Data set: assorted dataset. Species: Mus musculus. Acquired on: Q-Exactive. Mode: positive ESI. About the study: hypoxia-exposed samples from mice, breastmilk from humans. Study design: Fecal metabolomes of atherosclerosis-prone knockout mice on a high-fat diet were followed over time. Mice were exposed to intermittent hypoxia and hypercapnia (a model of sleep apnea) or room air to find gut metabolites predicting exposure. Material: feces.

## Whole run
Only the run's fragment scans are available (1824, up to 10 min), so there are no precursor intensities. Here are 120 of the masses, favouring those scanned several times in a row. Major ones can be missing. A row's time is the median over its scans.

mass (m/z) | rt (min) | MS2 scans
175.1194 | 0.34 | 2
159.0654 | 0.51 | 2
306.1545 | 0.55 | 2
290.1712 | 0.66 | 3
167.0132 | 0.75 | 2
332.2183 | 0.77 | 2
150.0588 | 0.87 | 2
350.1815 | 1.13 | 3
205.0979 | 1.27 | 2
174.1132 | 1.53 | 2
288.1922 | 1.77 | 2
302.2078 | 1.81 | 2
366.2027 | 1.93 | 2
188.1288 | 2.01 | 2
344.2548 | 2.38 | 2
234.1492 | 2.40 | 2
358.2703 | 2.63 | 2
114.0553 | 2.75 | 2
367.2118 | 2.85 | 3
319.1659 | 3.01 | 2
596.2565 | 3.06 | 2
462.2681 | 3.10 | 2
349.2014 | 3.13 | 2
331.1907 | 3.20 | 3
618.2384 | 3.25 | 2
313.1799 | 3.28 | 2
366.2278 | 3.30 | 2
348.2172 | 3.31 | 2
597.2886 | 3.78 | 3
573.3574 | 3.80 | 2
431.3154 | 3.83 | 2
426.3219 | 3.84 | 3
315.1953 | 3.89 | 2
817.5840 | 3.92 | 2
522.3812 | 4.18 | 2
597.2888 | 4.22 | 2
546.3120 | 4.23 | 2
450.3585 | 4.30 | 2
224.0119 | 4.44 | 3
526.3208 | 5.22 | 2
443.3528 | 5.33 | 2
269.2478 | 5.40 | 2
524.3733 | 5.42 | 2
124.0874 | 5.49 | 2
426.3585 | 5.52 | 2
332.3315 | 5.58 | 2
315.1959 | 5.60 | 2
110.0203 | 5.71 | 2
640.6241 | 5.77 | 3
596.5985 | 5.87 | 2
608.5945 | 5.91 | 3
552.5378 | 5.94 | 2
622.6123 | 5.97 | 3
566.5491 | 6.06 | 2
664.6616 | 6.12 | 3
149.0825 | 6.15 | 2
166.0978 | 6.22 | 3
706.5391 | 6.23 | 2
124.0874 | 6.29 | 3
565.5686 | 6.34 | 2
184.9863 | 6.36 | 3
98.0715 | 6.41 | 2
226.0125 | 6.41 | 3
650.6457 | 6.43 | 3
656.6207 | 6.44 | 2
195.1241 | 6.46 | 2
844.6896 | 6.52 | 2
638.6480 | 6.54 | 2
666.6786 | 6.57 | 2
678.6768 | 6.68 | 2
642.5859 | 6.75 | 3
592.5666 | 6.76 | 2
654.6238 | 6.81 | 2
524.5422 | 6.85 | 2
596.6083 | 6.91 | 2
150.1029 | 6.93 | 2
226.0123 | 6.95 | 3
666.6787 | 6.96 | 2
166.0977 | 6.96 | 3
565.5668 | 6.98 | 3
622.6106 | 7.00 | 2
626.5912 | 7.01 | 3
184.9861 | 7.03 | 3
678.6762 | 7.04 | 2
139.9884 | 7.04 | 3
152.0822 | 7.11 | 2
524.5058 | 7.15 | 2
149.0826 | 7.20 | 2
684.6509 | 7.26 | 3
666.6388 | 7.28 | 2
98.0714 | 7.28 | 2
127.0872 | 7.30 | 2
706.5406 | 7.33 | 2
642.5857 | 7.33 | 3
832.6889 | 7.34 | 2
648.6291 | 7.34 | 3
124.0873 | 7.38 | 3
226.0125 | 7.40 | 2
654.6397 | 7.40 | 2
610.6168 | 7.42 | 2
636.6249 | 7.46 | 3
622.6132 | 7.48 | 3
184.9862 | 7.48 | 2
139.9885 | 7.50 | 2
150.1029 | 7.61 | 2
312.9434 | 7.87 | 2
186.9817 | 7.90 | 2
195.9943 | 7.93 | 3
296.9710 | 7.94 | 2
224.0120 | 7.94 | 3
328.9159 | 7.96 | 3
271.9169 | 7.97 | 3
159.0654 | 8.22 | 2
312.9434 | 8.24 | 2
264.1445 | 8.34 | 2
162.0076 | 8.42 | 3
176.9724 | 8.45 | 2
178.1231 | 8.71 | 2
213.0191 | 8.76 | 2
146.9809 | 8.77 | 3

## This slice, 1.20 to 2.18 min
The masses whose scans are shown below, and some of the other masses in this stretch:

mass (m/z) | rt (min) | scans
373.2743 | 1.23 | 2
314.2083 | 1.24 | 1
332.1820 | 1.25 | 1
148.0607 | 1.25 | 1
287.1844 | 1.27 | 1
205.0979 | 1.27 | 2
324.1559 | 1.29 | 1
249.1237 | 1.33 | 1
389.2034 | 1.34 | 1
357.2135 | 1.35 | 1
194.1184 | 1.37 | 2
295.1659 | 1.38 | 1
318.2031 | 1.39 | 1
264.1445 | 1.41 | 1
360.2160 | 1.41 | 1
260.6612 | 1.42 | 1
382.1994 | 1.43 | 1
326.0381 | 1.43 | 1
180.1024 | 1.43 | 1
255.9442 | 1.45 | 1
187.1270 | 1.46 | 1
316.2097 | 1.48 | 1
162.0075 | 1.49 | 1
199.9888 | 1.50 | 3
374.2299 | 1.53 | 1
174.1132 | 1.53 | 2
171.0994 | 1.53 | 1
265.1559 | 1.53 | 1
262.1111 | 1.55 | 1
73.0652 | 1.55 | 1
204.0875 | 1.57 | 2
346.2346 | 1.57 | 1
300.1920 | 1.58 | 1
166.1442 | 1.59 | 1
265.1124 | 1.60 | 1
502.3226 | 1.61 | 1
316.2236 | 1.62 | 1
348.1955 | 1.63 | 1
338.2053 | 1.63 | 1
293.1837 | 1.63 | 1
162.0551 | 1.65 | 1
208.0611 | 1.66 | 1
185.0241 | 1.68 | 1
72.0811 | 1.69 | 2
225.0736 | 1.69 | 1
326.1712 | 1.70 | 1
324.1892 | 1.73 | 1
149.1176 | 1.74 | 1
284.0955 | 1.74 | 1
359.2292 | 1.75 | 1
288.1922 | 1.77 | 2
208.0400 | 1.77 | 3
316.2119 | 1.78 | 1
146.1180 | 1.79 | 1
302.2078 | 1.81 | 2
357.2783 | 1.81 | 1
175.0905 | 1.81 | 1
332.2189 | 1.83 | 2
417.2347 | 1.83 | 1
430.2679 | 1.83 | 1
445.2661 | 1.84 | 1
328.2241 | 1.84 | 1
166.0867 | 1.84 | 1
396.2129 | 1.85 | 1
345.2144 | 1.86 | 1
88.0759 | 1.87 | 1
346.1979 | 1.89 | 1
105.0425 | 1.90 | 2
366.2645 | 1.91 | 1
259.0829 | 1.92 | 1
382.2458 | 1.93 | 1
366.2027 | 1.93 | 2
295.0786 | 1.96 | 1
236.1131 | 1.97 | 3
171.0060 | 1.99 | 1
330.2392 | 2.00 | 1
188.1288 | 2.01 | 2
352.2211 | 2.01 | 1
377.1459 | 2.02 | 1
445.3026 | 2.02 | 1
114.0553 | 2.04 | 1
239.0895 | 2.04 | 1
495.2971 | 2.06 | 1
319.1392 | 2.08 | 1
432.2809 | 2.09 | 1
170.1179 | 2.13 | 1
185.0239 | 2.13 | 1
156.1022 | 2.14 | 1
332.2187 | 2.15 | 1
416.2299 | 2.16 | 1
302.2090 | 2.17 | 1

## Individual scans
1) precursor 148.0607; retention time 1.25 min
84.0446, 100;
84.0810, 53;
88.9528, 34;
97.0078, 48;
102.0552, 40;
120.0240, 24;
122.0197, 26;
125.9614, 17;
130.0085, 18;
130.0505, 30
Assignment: [M+H]+ of C5H9NO4; best candidate, uncertain: glutamic acid, NC(CCC(=O)O)C(=O)O.

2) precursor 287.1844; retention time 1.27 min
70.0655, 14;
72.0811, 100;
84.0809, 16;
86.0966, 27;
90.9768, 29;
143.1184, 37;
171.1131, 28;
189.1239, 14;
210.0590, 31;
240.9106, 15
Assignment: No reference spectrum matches. Formula: undetermined. By mass alone: 143.1184 C7H15N2O+, 86.0966 C5H12N+, 84.0809 C5H10N+, 72.0811 C4H10N+, 70.0655 C4H8N+. Commonly read as 86.0966 (leucine or isoleucine immonium), 84.0809 (lysine or pipecolate immonium), though other structures fit.

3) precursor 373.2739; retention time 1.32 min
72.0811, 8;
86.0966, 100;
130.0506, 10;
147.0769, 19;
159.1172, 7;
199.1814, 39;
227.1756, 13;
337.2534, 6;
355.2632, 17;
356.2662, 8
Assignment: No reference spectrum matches. Formula: undetermined. Mass differences fit H2O to 355.2632. By mass alone: 159.1172 C12H15+, 147.0769 C5H11N2O3+, 130.0506 C5H8NO3+, 86.0966 C5H12N+, 72.0811 C4H10N+. Commonly read as 86.0966 (leucine or isoleucine immonium), though other structures fit.

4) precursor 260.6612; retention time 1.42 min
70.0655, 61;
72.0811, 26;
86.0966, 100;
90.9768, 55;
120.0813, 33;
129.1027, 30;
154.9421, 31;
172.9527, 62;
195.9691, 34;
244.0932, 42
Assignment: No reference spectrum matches. Formula: undetermined.

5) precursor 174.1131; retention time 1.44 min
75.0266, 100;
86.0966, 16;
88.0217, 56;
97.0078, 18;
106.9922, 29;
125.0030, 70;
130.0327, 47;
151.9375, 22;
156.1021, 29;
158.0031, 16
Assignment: Ion formula probably C8H16NO3+. Much of the strong signal is not assigned to this ion.

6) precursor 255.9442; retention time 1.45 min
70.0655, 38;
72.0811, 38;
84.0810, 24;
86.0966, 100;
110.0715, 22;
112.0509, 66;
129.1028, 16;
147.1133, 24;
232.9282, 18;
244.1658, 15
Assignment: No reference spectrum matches. Formula: undetermined.

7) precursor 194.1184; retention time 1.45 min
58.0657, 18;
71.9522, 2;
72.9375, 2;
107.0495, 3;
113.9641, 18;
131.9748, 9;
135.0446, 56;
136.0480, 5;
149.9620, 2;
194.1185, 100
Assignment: [M]+ of C11H16NO2; best candidate, uncertain: (4-carboxyphenyl)methyl-trimethylazanium, C[N+](C)(C)Cc1ccc(C(=O)O)cc1. Confidence 0.59.
Fragment ions:
  58.0657 C3H8N+ (loss of C8H8O2)
  107.0495 C7H7O+ (loss of C4H9NO)
  135.0446 C8H7O2+ (loss of C3H9N)
  194.1185 C11H16NO2+ (precursor)
Possible structures for C11H16NO2 [M]+ (probability):
  (4-carboxyphenyl)methyl-trimethylazanium, C[N+](C)(C)Cc1ccc(C(=O)O)cc1 59%
  something else 41%

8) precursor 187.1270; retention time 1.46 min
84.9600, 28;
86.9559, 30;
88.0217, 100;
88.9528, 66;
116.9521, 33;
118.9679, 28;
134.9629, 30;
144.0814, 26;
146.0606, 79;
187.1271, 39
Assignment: Ion formula probably C9H19N2S+. This spectrum alone may not be enough to confirm it. Much of the strong signal is not assigned to this ion.

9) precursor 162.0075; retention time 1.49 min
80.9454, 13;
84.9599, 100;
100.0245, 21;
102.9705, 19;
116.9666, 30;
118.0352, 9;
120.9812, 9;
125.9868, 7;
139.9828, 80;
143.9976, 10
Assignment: Likely inorganic or metal-containing ion. Confidence 0.80.

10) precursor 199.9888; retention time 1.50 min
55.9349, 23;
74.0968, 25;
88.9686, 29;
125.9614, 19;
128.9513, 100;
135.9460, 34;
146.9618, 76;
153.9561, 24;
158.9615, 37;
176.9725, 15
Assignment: Likely inorganic or metal-containing ion. Confidence 0.80.

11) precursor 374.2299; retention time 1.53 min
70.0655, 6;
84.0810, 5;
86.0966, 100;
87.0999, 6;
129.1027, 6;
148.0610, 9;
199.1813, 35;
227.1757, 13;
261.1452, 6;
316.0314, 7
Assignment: [M+H]+ of C17H31N3O6; a weak lead is Ile-Ile-Glu, CCC(C)C(N)C(=O)NC(C(=O)NC(CCC(=O)O)C(=O)O)C(C)CC or something close to it. Confidence 0.51.
Fragment ions:
  70.0655 C4H8N+
  84.0810 C5H10N+
  86.0966 C5H12N+
  129.1027 C6H13N2O+
  148.0610 C5H10NO4+
  199.1813 C11H23N2O+ (loss of C6H9NO5)
  227.1757 C12H23N2O2+ (loss of C5H9NO4)
  261.1452 C11H21N2O5+ (loss of C6H11NO)
Possible structures for C17H31N3O6 [M+H]+ (probability):
  Ile-Ile-Glu, CCC(C)C(N)C(=O)NC(C(=O)NC(CCC(=O)O)C(=O)O)C(C)CC 16%
  Leu-Leu-Glu, CC(C)CC(N)C(=O)NC(CC(C)C)C(=O)NC(CCC(=O)O)C(=O)O 10%
  Ile-Leu-Glu, CCC(C)C(N)C(=O)NC(CC(C)C)C(=O)NC(CCC(=O)O)C(=O)O 7%
  Leu-Ile-Glu, CCC(C)C(NC(=O)C(N)CC(C)C)C(=O)NC(CCC(=O)O)C(=O)O 5%
  something else 62%

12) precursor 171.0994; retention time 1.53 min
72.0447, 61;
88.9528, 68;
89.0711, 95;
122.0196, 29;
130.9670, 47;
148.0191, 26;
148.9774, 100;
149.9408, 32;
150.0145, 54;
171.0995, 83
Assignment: The ion is C7H16NaO3+. This ion alone may not settle the call. Much of the strong signal is not assigned to this ion.

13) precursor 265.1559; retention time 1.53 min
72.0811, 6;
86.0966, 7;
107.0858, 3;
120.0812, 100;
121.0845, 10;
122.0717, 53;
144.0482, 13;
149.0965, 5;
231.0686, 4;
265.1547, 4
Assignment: Likely Phenylalanylvaline, CC(C)C(NC(=O)C(N)Cc1ccccc1)C(=O)O or a close isomer (C14H20N2O3, [M+H]+). Confidence 0.88. Likely class: Carboxylic acids and derivatives.
Fragment ions:
  72.0811 C4H10N+ (loss of C10H11NO3)
  86.0966 C5H12N+ (loss of C9H9NO3)
  120.0812 C8H10N+ (loss of C6H11NO3)
  149.0965 C10H13O+ (loss of C4H8N2O2)
  265.1547 C14H21N2O3+ (precursor)

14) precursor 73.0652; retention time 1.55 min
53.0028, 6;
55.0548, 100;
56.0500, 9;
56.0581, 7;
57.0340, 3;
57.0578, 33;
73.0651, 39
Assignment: Likely formula C4H8O ([M+H]+, ion C4H9O+). Confidence 0.92.
Fragment ions:
  55.0548 C4H7+ (loss of H2O)
  73.0651 C4H9O+ (precursor)
Possible structures for C4H8O [M+H]+ (probability):
  Tetrahydrofuran, C1CCOC1 18%
  Butanone, CCC(C)=O 8%
  2-methylpropanal, CC(C)C=O 6%
  Cyclobutanol, OC1CCC1 3%
  something else 65%

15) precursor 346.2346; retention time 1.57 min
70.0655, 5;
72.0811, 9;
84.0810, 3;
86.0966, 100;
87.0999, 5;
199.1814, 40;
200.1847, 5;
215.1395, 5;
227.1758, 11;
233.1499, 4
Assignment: [M+H]+ of C16H31N3O5; a weak lead is Leu-Leu-Thr, CC(C)CC(N)C(=O)NC(CC(C)C)C(=O)NC(C(=O)O)C(C)O or something close to it. Confidence 0.51.
Fragment ions:
  70.0655 C4H8N+
  72.0811 C4H10N+
  86.0966 C5H12N+
  199.1814 C11H23N2O+ (loss of C5H9NO4)
  215.1395 C10H19N2O3+ (loss of C6H13NO2)
  227.1758 C12H23N2O2+ (loss of C4H9NO3)

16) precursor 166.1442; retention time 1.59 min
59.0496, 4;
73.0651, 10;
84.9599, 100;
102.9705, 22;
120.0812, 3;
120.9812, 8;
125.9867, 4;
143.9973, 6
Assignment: Likely formula C7H16O3 ([M+NH4]+, ion C7H20NO3+). Much of the strong signal is not assigned to this ion.

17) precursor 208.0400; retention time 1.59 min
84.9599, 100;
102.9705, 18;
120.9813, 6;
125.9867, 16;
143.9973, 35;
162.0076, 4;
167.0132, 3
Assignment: Reads as calcium adduct ion (CaC7H10N3O2+). Confidence 0.80.

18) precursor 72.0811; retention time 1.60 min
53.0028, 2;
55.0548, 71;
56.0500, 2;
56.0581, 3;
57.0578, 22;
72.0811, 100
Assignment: Ion formula probably C4H10N+. May be an in-source fragment. Confidence 0.87.
Fragment ions:
  55.0548 C4H7+ (loss of NH3)
  72.0811 C4H10N+ (precursor)

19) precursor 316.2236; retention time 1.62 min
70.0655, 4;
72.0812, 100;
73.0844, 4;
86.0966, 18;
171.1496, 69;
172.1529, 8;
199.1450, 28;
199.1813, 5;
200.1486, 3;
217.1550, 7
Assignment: Likely CC(C)C(N)C(=O)NC(C(=O)NC(C(=O)O)C(C)C)C(C)C or a close isomer (C15H29N3O4, [M+H]+). Confidence 0.71. Likely class: Polypeptides.
Fragment ions:
  70.0655 C4H8N+
  72.0812 C4H10N+
  86.0966 C5H12N+
  171.1496 C9H19N2O+ (loss of C6H11NO3)
  199.1450 C10H19N2O2+ (loss of C5H11NO2)
  199.1813 C11H23N2O+ (loss of C4H7NO3)
  217.1550 C10H21N2O3+ (loss of C5H9NO)

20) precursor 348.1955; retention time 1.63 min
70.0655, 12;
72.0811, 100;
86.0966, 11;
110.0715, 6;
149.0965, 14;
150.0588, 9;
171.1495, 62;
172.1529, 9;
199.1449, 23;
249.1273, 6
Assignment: [M+H]+ of C15H29N3O4S; a weak lead is Val-Val-Met, CSCCC(NC(=O)C(NC(=O)C(N)C(C)C)C(C)C)C(=O)O or something close to it. Confidence 0.54.
Fragment ions:
  70.0655 C4H8N+
  72.0811 C4H10N+
  86.0966 C5H12N+
  110.0715 C5H8N3+
  149.0965 C10H13O+
  150.0588 C5H12NO2S+ (loss of C10H18N2O2)
  171.1495 C9H19N2O+ (loss of C6H11NO3S)
  199.1449 C10H19N2O2+ (loss of C5H11NO2S)
  249.1273 C10H21N2O3S+ (loss of C5H9NO)

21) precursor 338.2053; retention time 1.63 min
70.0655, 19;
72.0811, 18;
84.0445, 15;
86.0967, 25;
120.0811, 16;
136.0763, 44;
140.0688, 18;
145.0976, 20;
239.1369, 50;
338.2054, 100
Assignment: Comes out with scan 19, and together they fit one molecule, C15H29N3O4, as [M+H]+ there and [M+Na]+ here. That would make the ion C15H29N3NaO4+.
Fragment ions:
  70.0655 C4H8N+
  72.0811 C4H10N+
  84.0445 C4H6NO+
  86.0967 C5H12N+
  120.0811 C8H10N+
  136.0763 C8H10NO+
  140.0688 C5H11NNaO2+ (loss of C10H18N2O2)
  145.0976 C6H13N2O2+ (loss of C9H16NNaO2)
  239.1369 C10H20N2NaO3+ (loss of C5H9NO)
  338.2054 C15H29N3NaO4+ (precursor)
Possible structures for C15H29N3O4 [M+Na]+ (probability):
  CC(C)C(N)C(=O)NC(C(=O)NC(C(=O)O)C(C)C)C(C)C 39%
  something else 61%

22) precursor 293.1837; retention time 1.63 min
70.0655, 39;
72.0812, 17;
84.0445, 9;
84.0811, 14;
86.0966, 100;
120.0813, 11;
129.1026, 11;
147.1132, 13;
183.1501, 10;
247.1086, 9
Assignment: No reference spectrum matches. Formula: undetermined. By mass alone: 147.1132 C6H15N2O2+, 129.1026 C6H13N2O+, 86.0966 C5H12N+, 84.0811 C5H10N+, 84.0445 C4H6NO+, 72.0812 C4H10N+, 70.0655 C4H8N+. Commonly read as 86.0966 (leucine or isoleucine immonium), 70.0655 (proline immonium), though other structures fit.

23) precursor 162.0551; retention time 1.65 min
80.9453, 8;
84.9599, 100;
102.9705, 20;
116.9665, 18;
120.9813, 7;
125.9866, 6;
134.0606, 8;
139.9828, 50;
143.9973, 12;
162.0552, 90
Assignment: The ion is C9H8NO2+. May be an in-source fragment. Much of the strong signal is not assigned to this ion.

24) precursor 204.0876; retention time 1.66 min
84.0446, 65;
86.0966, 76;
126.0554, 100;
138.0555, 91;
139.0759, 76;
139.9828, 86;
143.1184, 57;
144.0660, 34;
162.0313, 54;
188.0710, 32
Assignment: Ion formula probably C8H14NO5+.

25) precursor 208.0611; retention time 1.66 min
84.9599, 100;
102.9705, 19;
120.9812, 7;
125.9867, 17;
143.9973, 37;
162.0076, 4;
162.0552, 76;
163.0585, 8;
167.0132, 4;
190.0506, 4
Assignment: Likely formula C10H9NO4 ([M+H]+, ion C10H10NO4+). Much of the strong signal is not assigned to this ion.

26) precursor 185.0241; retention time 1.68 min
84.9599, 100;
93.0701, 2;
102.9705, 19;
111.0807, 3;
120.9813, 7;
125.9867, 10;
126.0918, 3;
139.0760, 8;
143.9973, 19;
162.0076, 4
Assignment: Reads as calcium adduct ion (CaC5H9N2O3+). Confidence 0.68.

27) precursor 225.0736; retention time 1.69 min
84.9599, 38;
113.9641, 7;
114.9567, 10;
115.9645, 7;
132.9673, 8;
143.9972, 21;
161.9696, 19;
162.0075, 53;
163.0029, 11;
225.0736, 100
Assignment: Ion formula probably C9H14NaO5+. This ion alone may not settle the call. Much of the strong signal is not assigned to this ion.

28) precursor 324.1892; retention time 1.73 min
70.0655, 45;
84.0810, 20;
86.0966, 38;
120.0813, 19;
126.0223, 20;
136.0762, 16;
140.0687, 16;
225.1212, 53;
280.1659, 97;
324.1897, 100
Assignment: Likely formula C14H27N3O4 ([M+Na]+, ion C14H27N3NaO4+). Confidence 0.87.
Fragment ions:
  70.0655 C4H8N+
  84.0810 C5H10N+
  86.0966 C5H12N+
  120.0813 C8H10N+
  136.0762 C8H10NO+
  140.0687 C5H11NNaO2+ (loss of C9H16N2O2)
  225.1212 C9H18N2NaO3+ (loss of C5H9NO)
  324.1897 C14H27N3NaO4+ (precursor)

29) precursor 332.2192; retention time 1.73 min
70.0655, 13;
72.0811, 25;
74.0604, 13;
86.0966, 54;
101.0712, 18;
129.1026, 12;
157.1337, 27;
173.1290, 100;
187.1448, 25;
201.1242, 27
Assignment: Likely formula C15H29N3O5 ([M+H]+, ion C15H30N3O5+). Confidence 0.99.
Fragment ions:
  70.0655 C4H8N+
  72.0811 C4H10N+
  74.0604 C3H8NO+
  86.0966 C5H12N+
  101.0712 C4H9N2O+
  129.1026 C6H13N2O+
  157.1337 C8H17N2O+ (loss of C7H13NO4)
  173.1290 C8H17N2O2+ (loss of C7H13NO3)
  187.1448 C9H19N2O2+ (loss of C6H11NO3)
  201.1242 C9H17N2O3+ (loss of C6H13NO2)
Possible structures for C15H29N3O5 [M+H]+ (probability):
  Thr-Val-Ile, CCC(C)C(NC(=O)C(NC(=O)C(N)C(C)O)C(C)C)C(=O)O 20%
  Thr-Val-Leu, CC(C)CC(NC(=O)C(NC(=O)C(N)C(C)O)C(C)C)C(=O)O 17%
  something else 63%

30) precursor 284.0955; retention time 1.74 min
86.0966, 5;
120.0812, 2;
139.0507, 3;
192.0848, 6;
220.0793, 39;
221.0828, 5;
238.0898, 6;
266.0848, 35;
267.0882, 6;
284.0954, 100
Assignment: [M+H]+ of C13H17NO4S; best candidate, uncertain: O=C(O)C(CCS)NC(Cc1ccccc1)C(=O)O. Confidence 0.68.
Fragment ions:
  86.0966 C5H12N+ (loss of C8H6O4S)
  120.0812 C8H10N+ (loss of C5H8O4S)
  192.0848 C11H14NS+ (loss of C2H4O4)
  220.0793 C12H14NOS+ (loss of CH2O2 + H2O)
  238.0898 C12H16NO2S+ (loss of CH2O2)
  266.0848 C13H16NO3S+ (loss of H2O)
  284.0954 C13H18NO4S+ (precursor)
Possible structures for C13H17NO4S [M+H]+ (probability):
  O=C(O)C(CCS)NC(Cc1ccccc1)C(=O)O 68%
  something else 32%

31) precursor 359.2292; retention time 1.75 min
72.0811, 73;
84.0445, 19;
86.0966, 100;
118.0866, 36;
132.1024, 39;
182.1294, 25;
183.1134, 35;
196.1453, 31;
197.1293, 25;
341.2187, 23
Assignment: [M+H]+ of C16H30N4O5; a weak lead is Gln-Val-Leu, CC(C)CC(NC(=O)C(NC(=O)C(N)CCC(N)=O)C(C)C)C(=O)O or something close to it. Confidence 0.51.
Fragment ions:
  72.0811 C4H10N+
  84.0445 C4H6NO+
  86.0966 C5H12N+
  118.0866 C5H12NO2+
  132.1024 C6H14NO2+
  182.1294 C9H16N3O+ (loss of C7H15NO4)
  183.1134 C9H15N2O2+ (loss of C7H16N2O3)
  196.1453 C10H18N3O+ (loss of C6H13NO4)
  197.1293 C10H17N2O2+ (loss of C6H14N2O3)
  341.2187 C16H29N4O4+ (loss of H2O)
Possible structures for C16H30N4O5 [M+H]+ (probability):
  Gln-Val-Leu, CC(C)CC(NC(=O)C(NC(=O)C(N)CCC(N)=O)C(C)C)C(=O)O 17%
  Gln-Val-Ile, CCC(C)C(NC(=O)C(NC(=O)C(N)CCC(N)=O)C(C)C)C(=O)O 10%
  Gln-Leu-Val, CC(C)CC(NC(=O)C(N)CCC(N)=O)C(=O)NC(C(=O)O)C(C)C 5%
  something else 68%

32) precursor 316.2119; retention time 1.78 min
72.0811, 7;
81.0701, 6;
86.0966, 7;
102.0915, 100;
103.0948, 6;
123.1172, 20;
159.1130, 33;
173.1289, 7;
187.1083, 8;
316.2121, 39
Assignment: Likely formula C16H29NO5 ([M+H]+, ion C16H30NO5+). A better scan would help confirm this. Confidence 0.84.
Fragment ions:
  72.0811 C4H10N+
  81.0701 C6H9+
  86.0966 C5H12N+
  102.0915 C5H12NO+
  123.1172 C9H15+ (loss of C7H15NO5)
  316.2121 C16H30NO5+ (precursor)
Possible structures for C16H29NO5 [M+H]+ (probability):
  COC(=O)CCC(=O)OCCN1C(C)(C)CC(O)CC1(C)C 9%
  CC1(C)CC(OC(=O)CCCC(=O)O)CC(C)(C)N1CCO (in silico) 3%
  something else 88%

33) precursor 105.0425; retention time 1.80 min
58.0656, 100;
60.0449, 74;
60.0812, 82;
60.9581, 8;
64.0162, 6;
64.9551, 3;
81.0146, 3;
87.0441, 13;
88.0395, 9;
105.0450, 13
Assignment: The ion is C4H6N2Na+. This ion alone may not settle the call.

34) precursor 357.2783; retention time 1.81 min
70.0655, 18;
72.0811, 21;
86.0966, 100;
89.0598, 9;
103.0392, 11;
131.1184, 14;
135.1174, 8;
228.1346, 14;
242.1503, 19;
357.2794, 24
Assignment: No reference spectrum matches. Formula: undetermined. By mass alone: 135.1174 C10H15+, 131.1184 C6H15N2O+, 103.0392 C4H7O3+, 89.0598 C4H9O2+, 86.0966 C5H12N+, 72.0811 C4H10N+, 70.0655 C4H8N+. Commonly read as 86.0966 (leucine or isoleucine immonium), 70.0655 (proline immonium), though other structures fit.

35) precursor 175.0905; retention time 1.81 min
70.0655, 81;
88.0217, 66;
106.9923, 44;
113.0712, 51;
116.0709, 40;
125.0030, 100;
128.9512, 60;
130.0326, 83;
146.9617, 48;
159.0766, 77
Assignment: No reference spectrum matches. Formula: undetermined. Mass differences fit C2H7N to 130.0326. By mass alone: 113.0712 C5H9N2O+, 70.0655 C4H8N+. Commonly read as 70.0655 (proline immonium), though other structures fit.

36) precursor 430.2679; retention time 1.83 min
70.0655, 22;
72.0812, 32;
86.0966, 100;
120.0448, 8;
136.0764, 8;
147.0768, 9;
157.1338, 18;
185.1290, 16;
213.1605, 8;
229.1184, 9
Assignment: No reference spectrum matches. Formula: undetermined. By mass alone: 157.1338 C8H17N2O+, 147.0768 C5H11N2O3+, 136.0764 C8H10NO+, 86.0966 C5H12N+, 72.0812 C4H10N+, 70.0655 C4H8N+. Commonly read as 86.0966 (leucine or isoleucine immonium), 70.0655 (proline immonium), though other structures fit.

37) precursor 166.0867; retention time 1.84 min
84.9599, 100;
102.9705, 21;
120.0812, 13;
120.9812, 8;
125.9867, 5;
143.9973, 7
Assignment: The ion is C9H12NO2+. May be an in-source fragment. Much of the strong signal is not assigned to this ion.

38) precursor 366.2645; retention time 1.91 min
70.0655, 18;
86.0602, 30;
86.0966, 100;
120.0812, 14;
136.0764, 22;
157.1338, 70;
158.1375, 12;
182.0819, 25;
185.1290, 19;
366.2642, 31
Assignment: Ion formula probably C21H36NO4+. A better scan would help confirm this. Confidence 0.87.
Fragment ions:
  70.0655 C4H8N+
  86.0602 C4H8NO+
  86.0966 C5H12N+
  120.0812 C8H10N+
  136.0764 C8H10NO+
  182.0819 C9H12NO3+ (loss of C12H24O)
  366.2642 C21H36NO4+ (precursor)

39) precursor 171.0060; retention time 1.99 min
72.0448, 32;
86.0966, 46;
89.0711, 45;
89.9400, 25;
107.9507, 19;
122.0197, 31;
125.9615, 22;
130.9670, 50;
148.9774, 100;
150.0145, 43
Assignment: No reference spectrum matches. Formula: undetermined.

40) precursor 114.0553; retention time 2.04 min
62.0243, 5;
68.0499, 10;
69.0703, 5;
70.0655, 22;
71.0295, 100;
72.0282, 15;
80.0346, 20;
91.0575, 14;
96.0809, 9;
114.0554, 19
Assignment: Ion formula probably C5H8NO2+. May be an in-source fragment. Much of the strong signal is not assigned to this ion.

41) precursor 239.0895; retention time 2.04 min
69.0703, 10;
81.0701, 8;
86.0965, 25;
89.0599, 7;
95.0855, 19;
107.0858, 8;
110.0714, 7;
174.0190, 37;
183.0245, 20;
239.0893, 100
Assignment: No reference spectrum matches. Formula: undetermined. By mass alone: 110.0714 C5H8N3+, 107.0858 C8H11+, 95.0855 C7H11+, 89.0599 C4H9O2+, 86.0965 C5H12N+, 81.0701 C6H9+, 69.0703 C5H9+. Commonly read as 110.0714 (histidine immonium), 89.0599 (polyethylene glycol unit), 86.0965 (leucine or isoleucine immonium), though other structures fit.

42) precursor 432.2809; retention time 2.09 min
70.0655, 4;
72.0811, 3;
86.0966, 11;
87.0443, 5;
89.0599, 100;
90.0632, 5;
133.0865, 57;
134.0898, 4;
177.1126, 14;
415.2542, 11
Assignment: Likely Nonaethylene glycol, OCCOCCOCCOCCOCCOCCOCCOCCOCCO (C18H38O10, [M+NH4]+). Confidence 0.86.
Fragment ions:
  87.0443 C4H7O2+
  89.0599 C4H9O2+ (*CCOCCO)
  133.0865 C6H13O3+ (*CCOCCOCCO)
  177.1126 C8H17O4+ (*CCOCCOCCOCCO)
  415.2542 C18H39O10+ (loss of NH3)
Possible structures for C18H38O10 [M+NH4]+ (probability):
  Nonaethylene glycol, OCCOCCOCCOCCOCCOCCOCCOCCOCCO 86%
  something else 14%

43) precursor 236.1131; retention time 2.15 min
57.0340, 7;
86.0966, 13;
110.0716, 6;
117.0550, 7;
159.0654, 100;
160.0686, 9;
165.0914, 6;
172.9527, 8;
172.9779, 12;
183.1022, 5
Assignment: [M+NH4]+ of C9H14O6; best candidate, uncertain: triacetin, CC(=O)OCC(COC(C)=O)OC(C)=O. Confidence 0.63.
Fragment ions:
  57.0340 C3H5O+ (loss of C6H13NO5)
  117.0550 C5H9O3+ (loss of C4H9NO3)
  159.0654 C7H11O4+ (loss of C2H7NO2)
Possible structures for C9H14O6 [M+NH4]+ (probability):
  triacetin, CC(=O)OCC(COC(C)=O)OC(C)=O 63%
  something else 37%

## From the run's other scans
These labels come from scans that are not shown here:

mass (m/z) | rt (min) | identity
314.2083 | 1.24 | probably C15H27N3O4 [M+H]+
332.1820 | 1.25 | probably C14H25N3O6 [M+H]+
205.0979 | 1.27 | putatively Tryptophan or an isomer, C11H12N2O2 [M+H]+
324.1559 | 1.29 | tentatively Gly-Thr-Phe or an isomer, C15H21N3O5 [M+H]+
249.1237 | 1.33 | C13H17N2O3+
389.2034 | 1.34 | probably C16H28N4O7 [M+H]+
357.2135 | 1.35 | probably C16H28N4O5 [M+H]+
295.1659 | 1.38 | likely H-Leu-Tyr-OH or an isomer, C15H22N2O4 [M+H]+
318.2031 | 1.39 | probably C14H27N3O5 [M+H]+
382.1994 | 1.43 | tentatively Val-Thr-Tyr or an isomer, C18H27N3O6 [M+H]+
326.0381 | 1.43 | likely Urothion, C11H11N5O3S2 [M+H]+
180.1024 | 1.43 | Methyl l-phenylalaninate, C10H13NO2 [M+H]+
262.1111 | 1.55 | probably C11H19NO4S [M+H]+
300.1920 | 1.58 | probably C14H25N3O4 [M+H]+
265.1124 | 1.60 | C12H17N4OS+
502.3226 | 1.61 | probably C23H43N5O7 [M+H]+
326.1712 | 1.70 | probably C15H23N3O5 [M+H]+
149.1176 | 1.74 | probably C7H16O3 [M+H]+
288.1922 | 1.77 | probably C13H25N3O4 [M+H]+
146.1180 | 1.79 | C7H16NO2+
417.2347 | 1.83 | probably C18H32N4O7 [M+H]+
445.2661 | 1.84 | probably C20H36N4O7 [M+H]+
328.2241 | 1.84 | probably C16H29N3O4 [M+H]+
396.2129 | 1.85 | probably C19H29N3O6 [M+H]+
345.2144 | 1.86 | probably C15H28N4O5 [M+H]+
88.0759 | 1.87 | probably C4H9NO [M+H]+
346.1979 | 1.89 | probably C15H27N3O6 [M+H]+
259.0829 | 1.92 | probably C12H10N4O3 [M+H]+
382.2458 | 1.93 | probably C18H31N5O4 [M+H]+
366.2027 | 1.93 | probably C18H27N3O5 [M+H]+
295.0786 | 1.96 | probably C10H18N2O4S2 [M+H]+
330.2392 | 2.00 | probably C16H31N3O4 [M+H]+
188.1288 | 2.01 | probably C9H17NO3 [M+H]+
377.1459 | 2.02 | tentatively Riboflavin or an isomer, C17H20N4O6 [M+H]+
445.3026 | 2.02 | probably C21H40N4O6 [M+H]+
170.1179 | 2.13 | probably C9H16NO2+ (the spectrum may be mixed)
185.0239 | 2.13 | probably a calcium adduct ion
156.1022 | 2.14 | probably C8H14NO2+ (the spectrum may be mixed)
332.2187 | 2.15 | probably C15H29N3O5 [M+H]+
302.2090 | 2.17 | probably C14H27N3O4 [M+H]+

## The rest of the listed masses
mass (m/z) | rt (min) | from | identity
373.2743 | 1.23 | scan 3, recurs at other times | unknown (perhaps background, or a peak's tail)
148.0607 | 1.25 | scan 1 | tentatively glutamic acid, C5H9NO4 [M+H]+
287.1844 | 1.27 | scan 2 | unknown
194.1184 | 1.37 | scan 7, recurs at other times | tentatively (4-carboxyphenyl)methyl-trimethylazanium, C11H16NO2 [M]+, usually a lab contaminant (perhaps background, or a peak's tail)
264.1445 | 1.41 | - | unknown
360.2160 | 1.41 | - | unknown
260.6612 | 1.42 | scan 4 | unknown
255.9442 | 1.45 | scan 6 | unknown
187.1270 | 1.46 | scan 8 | tentatively C9H19N2S+ (the spectrum may be mixed)
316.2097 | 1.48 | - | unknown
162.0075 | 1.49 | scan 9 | probably an inorganic or metal-containing ion
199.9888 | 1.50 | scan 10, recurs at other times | probably an inorganic or metal-containing ion (perhaps background, or a peak's tail)
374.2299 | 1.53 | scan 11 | tentatively Ile-Ile-Glu or an isomer, C17H31N3O6 [M+H]+
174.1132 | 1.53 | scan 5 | tentatively C8H16NO3+ (the spectrum may be mixed)
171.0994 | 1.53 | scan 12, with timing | probably [M+Na]+ of the molecule that gives 166.1442 (C7H16O3)
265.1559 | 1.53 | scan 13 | likely Phenylalanylvaline or an isomer, C14H20N2O3 [M+H]+
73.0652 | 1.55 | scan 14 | probably C4H8O [M+H]+
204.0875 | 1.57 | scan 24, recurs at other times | tentatively C8H14NO5+ (perhaps background, or a peak's tail)
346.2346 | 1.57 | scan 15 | tentatively Leu-Leu-Thr or an isomer, C16H31N3O5 [M+H]+
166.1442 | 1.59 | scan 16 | probably C7H16O3 [M+NH4]+ (the spectrum may be mixed)
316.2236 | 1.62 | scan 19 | likely CC(C)C(N)C(=O)NC(C(=O)NC(C(=O)O)C(C)C)C(C)C or an isomer, C15H29N3O4 [M+H]+
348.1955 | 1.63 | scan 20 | tentatively Val-Val-Met or an isomer, C15H29N3O4S [M+H]+
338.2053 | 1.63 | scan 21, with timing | probably [M+Na]+ of the molecule that gives 316.2236 (likely CC(C)C(N)C(=O)NC(C(=O)NC(C(=O)O)C(C)C)C(C)C or an isomer)
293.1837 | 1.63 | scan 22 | unknown
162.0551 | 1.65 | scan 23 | probably C9H8NO2+ (the spectrum may be mixed)
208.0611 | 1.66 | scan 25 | probably C10H9NO4 [M+H]+ (the spectrum may be mixed)
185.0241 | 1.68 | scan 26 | probably a calcium adduct ion
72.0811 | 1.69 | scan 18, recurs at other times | tentatively C4H10N+ (perhaps background, or a peak's tail)
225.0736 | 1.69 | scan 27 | tentatively C9H14NaO5+ (the spectrum may be mixed)
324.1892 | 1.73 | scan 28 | probably C14H27N3O4 [M+Na]+
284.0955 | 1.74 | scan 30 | tentatively O=C(O)C(CCS)NC(Cc1ccccc1)C(=O)O, C13H17NO4S [M+H]+
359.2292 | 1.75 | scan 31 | tentatively Gln-Val-Leu or an isomer, C16H30N4O5 [M+H]+
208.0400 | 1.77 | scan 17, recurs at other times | probably a calcium adduct ion (perhaps background, or a peak's tail)
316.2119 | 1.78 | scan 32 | probably C16H29NO5 [M+H]+
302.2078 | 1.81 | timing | probably [M+H]+ of the molecule that gives 324.1892 (C14H27N3O4)
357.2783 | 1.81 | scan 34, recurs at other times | unknown (perhaps background, or a peak's tail)
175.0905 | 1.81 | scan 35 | unknown
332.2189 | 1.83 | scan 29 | probably C15H29N3O5 [M+H]+
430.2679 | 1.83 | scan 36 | unknown
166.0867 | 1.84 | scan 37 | probably C9H12NO2+ (the spectrum may be mixed)
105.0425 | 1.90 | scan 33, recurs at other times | probably C4H6N2Na+ (perhaps background, or a peak's tail)
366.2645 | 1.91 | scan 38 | tentatively C21H36NO4+
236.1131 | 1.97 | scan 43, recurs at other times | tentatively triacetin, C9H14O6 [M+NH4]+ (perhaps background, or a peak's tail)
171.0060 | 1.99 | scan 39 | unknown
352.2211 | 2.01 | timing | probably [M+Na]+ of the molecule that gives 330.2392 (C16H31N3O4)
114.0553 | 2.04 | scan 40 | tentatively C5H8NO2+ (the spectrum may be mixed)
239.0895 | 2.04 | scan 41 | unknown
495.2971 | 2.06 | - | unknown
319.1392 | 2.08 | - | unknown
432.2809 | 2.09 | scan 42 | likely Nonaethylene glycol, C18H38O10 [M+NH4]+, usually a lab contaminant
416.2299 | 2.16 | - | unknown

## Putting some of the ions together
- At 1.59 min, 2 masses probably come from one molecule, C7H16O3: 166.1442 [M+NH4]+ and 171.0994 [M+Na]+.
- At 1.62 min, 2 masses probably come from one molecule, likely CC(C)C(N)C(=O)NC(C(=O)NC(C(=O)O)C(C)C)C(C)C or an isomer (C15H29N3O4): 316.2236 [M+H]+ and 338.2053 [M+Na]+.
- At 1.73 min, 2 masses probably come from one molecule, C14H27N3O4: 324.1892 [M+Na]+ and 302.2078 [M+H]+.
- At 2.00 min, 2 masses probably come from one molecule, C16H31N3O4: 330.2392 [M+H]+ and 352.2211 [M+Na]+.